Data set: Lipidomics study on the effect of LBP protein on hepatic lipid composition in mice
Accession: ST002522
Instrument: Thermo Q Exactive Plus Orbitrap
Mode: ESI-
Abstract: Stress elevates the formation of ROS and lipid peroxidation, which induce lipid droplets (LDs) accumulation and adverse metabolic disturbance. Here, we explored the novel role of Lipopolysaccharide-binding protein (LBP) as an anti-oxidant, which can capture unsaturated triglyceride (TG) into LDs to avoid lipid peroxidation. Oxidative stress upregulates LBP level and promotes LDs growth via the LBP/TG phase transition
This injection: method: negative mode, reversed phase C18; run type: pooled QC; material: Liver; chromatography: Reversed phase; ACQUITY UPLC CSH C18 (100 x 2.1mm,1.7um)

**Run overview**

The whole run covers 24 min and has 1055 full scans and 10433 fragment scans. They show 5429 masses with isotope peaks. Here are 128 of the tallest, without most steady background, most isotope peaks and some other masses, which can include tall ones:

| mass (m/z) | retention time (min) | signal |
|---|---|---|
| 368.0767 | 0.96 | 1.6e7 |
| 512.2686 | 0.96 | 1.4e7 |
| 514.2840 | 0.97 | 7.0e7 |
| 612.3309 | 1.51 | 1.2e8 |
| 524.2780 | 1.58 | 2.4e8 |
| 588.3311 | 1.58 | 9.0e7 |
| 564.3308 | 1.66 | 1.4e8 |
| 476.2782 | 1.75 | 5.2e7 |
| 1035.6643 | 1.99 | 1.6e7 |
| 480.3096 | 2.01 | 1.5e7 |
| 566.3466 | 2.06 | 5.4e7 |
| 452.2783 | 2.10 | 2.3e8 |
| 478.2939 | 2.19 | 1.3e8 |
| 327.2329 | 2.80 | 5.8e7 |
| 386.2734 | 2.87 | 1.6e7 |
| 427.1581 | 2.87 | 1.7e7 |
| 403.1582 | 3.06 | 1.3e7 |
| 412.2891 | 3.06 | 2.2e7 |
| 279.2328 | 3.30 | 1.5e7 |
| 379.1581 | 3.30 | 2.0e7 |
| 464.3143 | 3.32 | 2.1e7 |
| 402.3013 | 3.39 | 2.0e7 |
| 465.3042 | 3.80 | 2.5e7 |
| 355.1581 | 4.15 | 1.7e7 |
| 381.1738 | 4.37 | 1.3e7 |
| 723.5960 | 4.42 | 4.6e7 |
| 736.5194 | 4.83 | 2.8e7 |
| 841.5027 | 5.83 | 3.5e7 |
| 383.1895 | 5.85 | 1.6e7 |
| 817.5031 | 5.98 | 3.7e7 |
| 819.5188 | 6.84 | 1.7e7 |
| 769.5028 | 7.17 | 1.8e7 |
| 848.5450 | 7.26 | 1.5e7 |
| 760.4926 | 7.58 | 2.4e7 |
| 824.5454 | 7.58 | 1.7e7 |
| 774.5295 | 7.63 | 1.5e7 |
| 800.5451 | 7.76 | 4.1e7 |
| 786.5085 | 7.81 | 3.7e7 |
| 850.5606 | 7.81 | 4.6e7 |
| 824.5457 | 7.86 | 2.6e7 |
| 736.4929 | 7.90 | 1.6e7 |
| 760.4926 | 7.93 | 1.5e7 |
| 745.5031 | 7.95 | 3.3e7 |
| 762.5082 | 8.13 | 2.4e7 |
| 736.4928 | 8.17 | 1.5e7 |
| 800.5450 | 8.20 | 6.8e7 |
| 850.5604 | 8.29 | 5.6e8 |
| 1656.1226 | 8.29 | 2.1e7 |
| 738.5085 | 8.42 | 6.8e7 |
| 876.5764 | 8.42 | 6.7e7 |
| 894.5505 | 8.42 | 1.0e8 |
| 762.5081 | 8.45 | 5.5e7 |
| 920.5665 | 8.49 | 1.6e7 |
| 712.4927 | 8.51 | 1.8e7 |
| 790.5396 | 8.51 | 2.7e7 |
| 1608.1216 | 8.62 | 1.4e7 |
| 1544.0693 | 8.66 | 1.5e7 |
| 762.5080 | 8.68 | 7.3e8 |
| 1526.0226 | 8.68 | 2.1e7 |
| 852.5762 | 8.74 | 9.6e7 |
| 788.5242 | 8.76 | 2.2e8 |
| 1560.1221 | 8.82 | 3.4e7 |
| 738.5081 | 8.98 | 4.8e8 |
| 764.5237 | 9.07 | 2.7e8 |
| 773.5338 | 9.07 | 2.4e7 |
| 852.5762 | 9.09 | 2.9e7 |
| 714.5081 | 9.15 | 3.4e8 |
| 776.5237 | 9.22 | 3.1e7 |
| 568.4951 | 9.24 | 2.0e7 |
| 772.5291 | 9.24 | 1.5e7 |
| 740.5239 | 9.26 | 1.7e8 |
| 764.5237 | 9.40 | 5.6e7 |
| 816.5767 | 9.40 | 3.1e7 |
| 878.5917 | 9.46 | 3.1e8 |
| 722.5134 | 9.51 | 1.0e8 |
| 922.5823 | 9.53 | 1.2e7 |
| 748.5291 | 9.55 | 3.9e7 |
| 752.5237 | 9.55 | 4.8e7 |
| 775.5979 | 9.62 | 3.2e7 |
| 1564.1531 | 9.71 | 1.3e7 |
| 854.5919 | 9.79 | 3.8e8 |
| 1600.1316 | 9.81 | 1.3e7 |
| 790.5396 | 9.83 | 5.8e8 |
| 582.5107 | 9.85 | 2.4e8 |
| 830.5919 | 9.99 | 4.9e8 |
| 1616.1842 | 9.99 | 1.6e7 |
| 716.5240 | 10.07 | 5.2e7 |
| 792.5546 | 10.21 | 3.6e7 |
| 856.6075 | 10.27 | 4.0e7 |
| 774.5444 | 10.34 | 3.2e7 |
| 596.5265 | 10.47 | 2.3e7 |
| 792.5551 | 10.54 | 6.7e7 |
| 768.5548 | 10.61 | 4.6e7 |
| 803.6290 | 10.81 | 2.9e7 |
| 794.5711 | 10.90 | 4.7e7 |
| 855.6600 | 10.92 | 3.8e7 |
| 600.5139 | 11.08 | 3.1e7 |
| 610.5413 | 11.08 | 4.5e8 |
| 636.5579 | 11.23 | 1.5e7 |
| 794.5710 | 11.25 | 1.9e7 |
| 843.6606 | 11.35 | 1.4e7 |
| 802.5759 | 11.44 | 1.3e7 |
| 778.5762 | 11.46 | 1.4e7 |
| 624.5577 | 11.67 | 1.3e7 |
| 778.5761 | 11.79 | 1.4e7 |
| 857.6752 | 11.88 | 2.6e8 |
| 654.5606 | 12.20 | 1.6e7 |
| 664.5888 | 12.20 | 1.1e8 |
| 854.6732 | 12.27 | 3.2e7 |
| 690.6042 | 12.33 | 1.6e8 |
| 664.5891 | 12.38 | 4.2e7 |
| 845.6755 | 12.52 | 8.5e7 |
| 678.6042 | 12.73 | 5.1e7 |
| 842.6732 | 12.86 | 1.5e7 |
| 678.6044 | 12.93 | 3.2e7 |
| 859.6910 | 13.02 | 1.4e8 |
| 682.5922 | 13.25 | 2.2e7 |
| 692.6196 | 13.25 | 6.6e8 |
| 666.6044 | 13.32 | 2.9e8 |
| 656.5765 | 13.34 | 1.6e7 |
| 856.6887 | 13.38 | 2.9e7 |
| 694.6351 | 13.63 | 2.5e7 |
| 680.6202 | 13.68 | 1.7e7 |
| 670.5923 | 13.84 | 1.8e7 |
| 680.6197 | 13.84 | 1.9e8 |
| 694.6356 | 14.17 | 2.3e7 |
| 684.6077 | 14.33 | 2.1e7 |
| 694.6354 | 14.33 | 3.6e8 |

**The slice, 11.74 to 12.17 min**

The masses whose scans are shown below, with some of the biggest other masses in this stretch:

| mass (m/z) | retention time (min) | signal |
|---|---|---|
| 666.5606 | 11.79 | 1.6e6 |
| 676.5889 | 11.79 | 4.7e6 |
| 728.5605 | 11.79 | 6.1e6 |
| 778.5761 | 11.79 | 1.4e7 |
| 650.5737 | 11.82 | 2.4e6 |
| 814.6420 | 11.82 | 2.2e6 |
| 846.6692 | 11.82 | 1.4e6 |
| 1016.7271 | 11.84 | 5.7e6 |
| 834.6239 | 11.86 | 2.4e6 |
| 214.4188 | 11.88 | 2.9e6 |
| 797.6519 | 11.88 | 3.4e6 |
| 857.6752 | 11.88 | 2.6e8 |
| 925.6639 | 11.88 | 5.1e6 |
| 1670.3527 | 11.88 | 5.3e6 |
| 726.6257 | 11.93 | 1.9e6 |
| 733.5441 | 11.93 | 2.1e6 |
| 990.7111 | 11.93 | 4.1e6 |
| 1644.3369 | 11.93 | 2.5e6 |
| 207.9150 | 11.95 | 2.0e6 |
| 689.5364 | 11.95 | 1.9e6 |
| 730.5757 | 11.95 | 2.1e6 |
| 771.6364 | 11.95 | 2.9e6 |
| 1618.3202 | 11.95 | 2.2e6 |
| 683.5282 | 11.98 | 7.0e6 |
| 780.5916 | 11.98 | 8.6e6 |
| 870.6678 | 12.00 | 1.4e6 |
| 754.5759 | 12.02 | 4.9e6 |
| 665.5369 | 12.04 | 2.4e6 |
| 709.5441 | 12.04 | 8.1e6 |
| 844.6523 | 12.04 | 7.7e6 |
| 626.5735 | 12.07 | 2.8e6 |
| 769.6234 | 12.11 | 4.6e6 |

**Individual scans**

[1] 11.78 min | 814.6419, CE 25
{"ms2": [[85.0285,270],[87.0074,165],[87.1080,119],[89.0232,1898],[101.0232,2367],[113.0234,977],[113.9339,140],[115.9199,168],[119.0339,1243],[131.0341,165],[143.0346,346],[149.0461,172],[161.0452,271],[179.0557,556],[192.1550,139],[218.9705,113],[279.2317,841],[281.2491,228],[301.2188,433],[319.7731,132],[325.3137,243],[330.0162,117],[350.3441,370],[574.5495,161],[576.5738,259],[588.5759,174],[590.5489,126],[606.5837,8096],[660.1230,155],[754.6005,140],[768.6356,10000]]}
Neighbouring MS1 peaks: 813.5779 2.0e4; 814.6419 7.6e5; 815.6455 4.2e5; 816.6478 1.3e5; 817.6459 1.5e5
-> Composition C46H88NO10-; not identified further. Estimated probability 1.00.
Peak assignments: 113.0234 C5H5O3-; 119.0339 C4H7O4-; 179.0557 C6H11O6-; 279.2317 C18H31O2-; 606.5837 C39H76NO3-; 768.6356 C45H86NO8- (loss of CH2O2)

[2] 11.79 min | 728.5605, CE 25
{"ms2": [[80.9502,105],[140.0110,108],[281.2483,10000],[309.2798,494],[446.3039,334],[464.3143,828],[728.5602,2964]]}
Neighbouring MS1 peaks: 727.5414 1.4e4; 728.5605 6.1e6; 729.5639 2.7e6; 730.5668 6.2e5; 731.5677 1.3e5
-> Composition C41H79NO7P-; not identified further. Estimated probability 1.00. Likely class: Glycerophospholipids.
Peak assignments: 281.2483 C18H33O2-; 309.2798 C20H37O2-; 464.3143 C23H47NO6P-; 728.5602 C41H79NO7P- (precursor)

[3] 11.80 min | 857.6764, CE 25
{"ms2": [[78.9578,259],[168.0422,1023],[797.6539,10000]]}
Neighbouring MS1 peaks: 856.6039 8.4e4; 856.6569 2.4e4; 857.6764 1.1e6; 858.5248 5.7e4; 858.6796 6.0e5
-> [M+HCOO]- of SM 42:2;O2, C47H93N2O6P. Estimated probability 1.00.
Peak assignments: 168.0422 C4H11NO4P-; 797.6539 C46H90N2O6P- (loss of C2H4O2)

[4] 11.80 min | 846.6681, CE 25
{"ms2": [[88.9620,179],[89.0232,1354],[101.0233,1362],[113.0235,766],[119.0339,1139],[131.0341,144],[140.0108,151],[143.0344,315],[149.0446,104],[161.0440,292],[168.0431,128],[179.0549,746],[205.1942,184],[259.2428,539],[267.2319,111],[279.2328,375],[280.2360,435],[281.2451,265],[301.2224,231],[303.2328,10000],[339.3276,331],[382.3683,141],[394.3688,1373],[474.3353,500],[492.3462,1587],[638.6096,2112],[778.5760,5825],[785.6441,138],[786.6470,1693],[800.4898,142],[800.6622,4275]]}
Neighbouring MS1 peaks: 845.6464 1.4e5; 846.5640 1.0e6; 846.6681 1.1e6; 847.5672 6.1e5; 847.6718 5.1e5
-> Composition C47H92NO11-; not identified further. Estimated probability 0.98. Likely class: Fatty Acyls.
Peak assignments: 101.0233 C4H5O3-; 113.0235 C5H5O3-; 119.0339 C4H7O4-; 259.2428 C19H31-; 303.2328 C20H31O2-; 394.3688 C25H48NO2-; 638.6096 C40H80NO4-; 786.6470 C45H88NO9- (loss of C2H4O2); 800.6622 C46H90NO9- (loss of CH2O2)

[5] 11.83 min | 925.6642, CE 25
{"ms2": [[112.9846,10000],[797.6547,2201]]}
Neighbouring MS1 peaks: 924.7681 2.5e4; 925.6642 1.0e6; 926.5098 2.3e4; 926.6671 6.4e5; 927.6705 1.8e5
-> Comes out with scan 3, and together they fit one molecule, C47H93N2O6P, as [M+HCOO]- there and [M+HCOO+HCOONa]- here. The ion is then C49H95N2NaO10P-.
Peak assignments: 112.9846 C2H2NaO4-; 797.6547 C46H90N2O6P-

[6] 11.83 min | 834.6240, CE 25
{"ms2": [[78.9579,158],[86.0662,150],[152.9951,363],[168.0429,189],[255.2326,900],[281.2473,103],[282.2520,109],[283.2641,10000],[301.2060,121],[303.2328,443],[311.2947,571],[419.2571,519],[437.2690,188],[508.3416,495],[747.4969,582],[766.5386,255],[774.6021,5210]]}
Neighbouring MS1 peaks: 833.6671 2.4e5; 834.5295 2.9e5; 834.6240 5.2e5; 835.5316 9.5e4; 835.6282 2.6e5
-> Fragments are those of a phosphatidylcholine. Mass fits PC 18:0_18:0, C44H88NO8P, as [M+HCOO]-.
Peak assignments: 255.2326 C16H31O2-; 283.2641 C18H35O2-; 303.2328 C20H31O2-; 311.2947 C20H39O2-; 419.2571 C21H40O6P-; 508.3416 C25H51NO7P-; 774.6021 C43H85NO8P- (loss of C2H4O2)

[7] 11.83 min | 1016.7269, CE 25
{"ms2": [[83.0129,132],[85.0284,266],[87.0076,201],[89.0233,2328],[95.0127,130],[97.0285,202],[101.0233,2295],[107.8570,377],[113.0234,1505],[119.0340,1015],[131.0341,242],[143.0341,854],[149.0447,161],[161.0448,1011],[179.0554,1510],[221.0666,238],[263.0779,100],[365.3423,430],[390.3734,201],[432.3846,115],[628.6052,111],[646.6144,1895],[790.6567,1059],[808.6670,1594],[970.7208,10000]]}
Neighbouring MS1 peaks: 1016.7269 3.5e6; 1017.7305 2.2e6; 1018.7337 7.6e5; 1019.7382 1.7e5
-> Composition C55H102NO15-; not identified further. Estimated probability 0.98. Likely class: Sphingolipids.
Peak assignments: 101.0233 C4H5O3-; 113.0234 C5H5O3-; 119.0340 C4H7O4-; 143.0341 C6H7O4-; 161.0448 C6H9O5-; 179.0554 C6H11O6-; 365.3423 C24H45O2-; 646.6144 C42H80NO3-; 790.6567 C48H88NO7-; 808.6670 C48H90NO8-; 970.7208 C54H100NO13- (loss of CH2O2)

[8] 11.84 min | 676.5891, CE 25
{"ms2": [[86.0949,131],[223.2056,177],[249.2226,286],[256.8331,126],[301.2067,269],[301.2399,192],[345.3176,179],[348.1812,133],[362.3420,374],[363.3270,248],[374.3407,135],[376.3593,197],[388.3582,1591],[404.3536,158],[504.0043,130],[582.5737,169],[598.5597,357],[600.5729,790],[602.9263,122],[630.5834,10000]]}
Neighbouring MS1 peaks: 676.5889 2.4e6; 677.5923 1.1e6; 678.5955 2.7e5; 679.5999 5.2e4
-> Composition C42H78NO5-; not identified further. Estimated probability 1.00. Likely class: Sphingolipids.
Peak assignments: 388.3582 C26H46NO-; 600.5729 C40H74NO2- (loss of C2H4O3); 630.5834 C41H76NO3- (loss of CH2O2)

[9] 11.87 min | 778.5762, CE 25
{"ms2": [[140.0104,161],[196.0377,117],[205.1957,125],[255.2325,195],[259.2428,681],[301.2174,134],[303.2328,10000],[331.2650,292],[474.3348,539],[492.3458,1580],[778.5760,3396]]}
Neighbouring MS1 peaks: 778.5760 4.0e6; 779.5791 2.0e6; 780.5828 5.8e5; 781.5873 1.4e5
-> Likely formula C45H82NO7P ([M-H]-, ion C45H81NO7P-). Estimated probability 0.99. Likely class: Glycerophospholipids.
Peak assignments: 259.2428 C19H31-; 303.2328 C20H31O2-; 474.3348 C25H49NO5P-; 492.3458 C25H51NO6P-; 778.5760 C45H81NO7P- (precursor)

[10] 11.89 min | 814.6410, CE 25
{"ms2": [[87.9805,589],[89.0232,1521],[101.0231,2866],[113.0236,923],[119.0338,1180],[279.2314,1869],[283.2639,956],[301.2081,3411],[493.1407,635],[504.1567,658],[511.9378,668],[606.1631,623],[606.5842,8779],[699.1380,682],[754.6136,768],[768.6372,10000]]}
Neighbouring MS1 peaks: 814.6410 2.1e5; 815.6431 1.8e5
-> Composition C46H88NO10-; not identified further. Estimated probability 1.00.
Peak assignments: 113.0236 C5H5O3-; 283.2639 C18H35O2-; 606.5842 C39H76NO3-; 768.6372 C45H86NO8- (loss of CH2O2)

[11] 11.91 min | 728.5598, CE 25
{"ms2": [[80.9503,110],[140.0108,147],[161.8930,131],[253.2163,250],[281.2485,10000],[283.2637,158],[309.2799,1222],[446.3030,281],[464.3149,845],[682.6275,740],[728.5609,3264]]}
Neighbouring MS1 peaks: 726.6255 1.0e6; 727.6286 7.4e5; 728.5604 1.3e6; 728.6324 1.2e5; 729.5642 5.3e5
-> Likely formula C41H80NO7P ([M-H]-, ion C41H79NO7P-). Estimated probability 0.99. Likely class: Glycerophospholipids.
Peak assignments: 281.2485 C18H33O2-; 309.2799 C20H37O2-; 464.3149 C23H47NO6P-; 728.5609 C41H79NO7P- (precursor)

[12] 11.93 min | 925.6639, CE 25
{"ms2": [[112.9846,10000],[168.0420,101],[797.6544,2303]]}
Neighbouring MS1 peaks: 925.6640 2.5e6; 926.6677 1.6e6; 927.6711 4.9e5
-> Comes out with scan 3, and the two masses fit one molecule, C47H93N2O6P, as [M+HCOO]- there and [M+HCOO+HCOONa]- here. That would make the ion C49H95N2NaO10P-.
Peak assignments: 112.9846 C2H2NaO4-; 797.6544 C46H90N2O6P-

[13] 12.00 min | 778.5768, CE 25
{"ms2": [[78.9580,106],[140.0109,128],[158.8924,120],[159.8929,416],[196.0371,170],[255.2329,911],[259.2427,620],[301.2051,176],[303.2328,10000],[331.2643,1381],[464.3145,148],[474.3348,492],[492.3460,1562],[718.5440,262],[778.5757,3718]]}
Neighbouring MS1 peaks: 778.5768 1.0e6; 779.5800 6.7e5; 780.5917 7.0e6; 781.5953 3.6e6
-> Likely formula C45H82NO7P ([M-H]-, ion C45H81NO7P-). Estimated probability 0.98. Likely class: Glycerophospholipids.
Peak assignments: 255.2329 C16H31O2-; 259.2427 C19H31-; 303.2328 C20H31O2-; 331.2643 C22H35O2-; 474.3348 C25H49NO5P-; 492.3460 C25H51NO6P-; 778.5757 C45H81NO7P- (precursor)

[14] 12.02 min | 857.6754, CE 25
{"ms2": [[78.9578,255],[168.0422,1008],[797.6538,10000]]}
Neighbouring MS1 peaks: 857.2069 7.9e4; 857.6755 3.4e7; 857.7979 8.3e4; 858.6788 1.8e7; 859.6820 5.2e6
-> [M+HCOO]- of SM 42:2;O2, C47H93N2O6P. Estimated probability 1.00.
Peak assignments: 168.0422 C4H11NO4P-; 797.6538 C46H90N2O6P- (loss of C2H4O2)

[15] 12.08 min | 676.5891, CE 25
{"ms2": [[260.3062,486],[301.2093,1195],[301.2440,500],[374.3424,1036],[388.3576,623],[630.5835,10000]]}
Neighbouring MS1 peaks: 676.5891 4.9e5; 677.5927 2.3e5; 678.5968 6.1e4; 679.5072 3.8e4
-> Composition C42H78NO5-; not identified further. Estimated probability 0.94.
Peak assignments: 374.3424 C25H44NO-; 388.3576 C26H46NO-; 630.5835 C41H76NO3- (loss of CH2O2)

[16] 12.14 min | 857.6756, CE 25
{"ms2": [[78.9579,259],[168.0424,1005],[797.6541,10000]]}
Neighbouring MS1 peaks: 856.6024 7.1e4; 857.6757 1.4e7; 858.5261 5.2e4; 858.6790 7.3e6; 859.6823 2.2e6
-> [M+HCOO]- of SM 42:2;O2, C47H93N2O6P. Estimated probability 1.00.
Peak assignments: 168.0424 C4H11NO4P-; 797.6541 C46H90N2O6P- (loss of C2H4O2)

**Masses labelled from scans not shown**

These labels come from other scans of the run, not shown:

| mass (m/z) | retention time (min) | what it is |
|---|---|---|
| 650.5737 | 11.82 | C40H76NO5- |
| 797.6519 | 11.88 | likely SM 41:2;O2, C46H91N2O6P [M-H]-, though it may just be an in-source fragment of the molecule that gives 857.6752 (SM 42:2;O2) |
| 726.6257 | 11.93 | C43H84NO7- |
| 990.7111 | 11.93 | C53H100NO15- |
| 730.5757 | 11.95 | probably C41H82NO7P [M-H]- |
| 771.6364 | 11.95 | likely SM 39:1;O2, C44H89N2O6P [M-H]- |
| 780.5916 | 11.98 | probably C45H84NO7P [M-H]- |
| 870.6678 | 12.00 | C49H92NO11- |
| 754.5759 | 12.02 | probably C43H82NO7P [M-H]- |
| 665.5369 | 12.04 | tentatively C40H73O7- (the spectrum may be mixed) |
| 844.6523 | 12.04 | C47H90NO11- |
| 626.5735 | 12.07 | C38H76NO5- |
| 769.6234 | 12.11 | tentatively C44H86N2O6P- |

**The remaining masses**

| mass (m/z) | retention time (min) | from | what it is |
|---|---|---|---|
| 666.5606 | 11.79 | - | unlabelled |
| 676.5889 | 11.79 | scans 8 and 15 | C42H78NO5- |
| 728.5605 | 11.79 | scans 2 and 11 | probably C41H80NO7P [M-H]- |
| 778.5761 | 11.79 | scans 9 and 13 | probably C45H82NO7P [M-H]- |
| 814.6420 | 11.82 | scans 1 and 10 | C46H88NO10- |
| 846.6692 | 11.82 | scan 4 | C47H92NO11- |
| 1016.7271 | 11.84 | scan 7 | C55H102NO15- |
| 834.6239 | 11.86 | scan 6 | PC 18:0_18:0, C44H88NO8P [M+HCOO]- |
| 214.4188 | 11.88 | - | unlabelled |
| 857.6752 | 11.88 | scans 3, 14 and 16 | SM 42:2;O2, C47H93N2O6P [M+HCOO]- |
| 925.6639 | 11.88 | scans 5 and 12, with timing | probably [M+HCOO+HCOONa]- of the molecule that gives 857.6752 (SM 42:2;O2) |
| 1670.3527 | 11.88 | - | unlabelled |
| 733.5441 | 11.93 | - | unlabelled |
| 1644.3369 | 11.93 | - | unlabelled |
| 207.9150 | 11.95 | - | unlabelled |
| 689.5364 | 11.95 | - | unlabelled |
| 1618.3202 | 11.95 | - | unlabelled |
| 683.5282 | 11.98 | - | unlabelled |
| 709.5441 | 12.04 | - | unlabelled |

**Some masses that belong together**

- At 11.88 min, 2 masses probably come from one molecule, SM 42:2;O2 (C47H93N2O6P): 857.6752 [M+HCOO]- and 925.6639 [M+HCOO+HCOONa]-.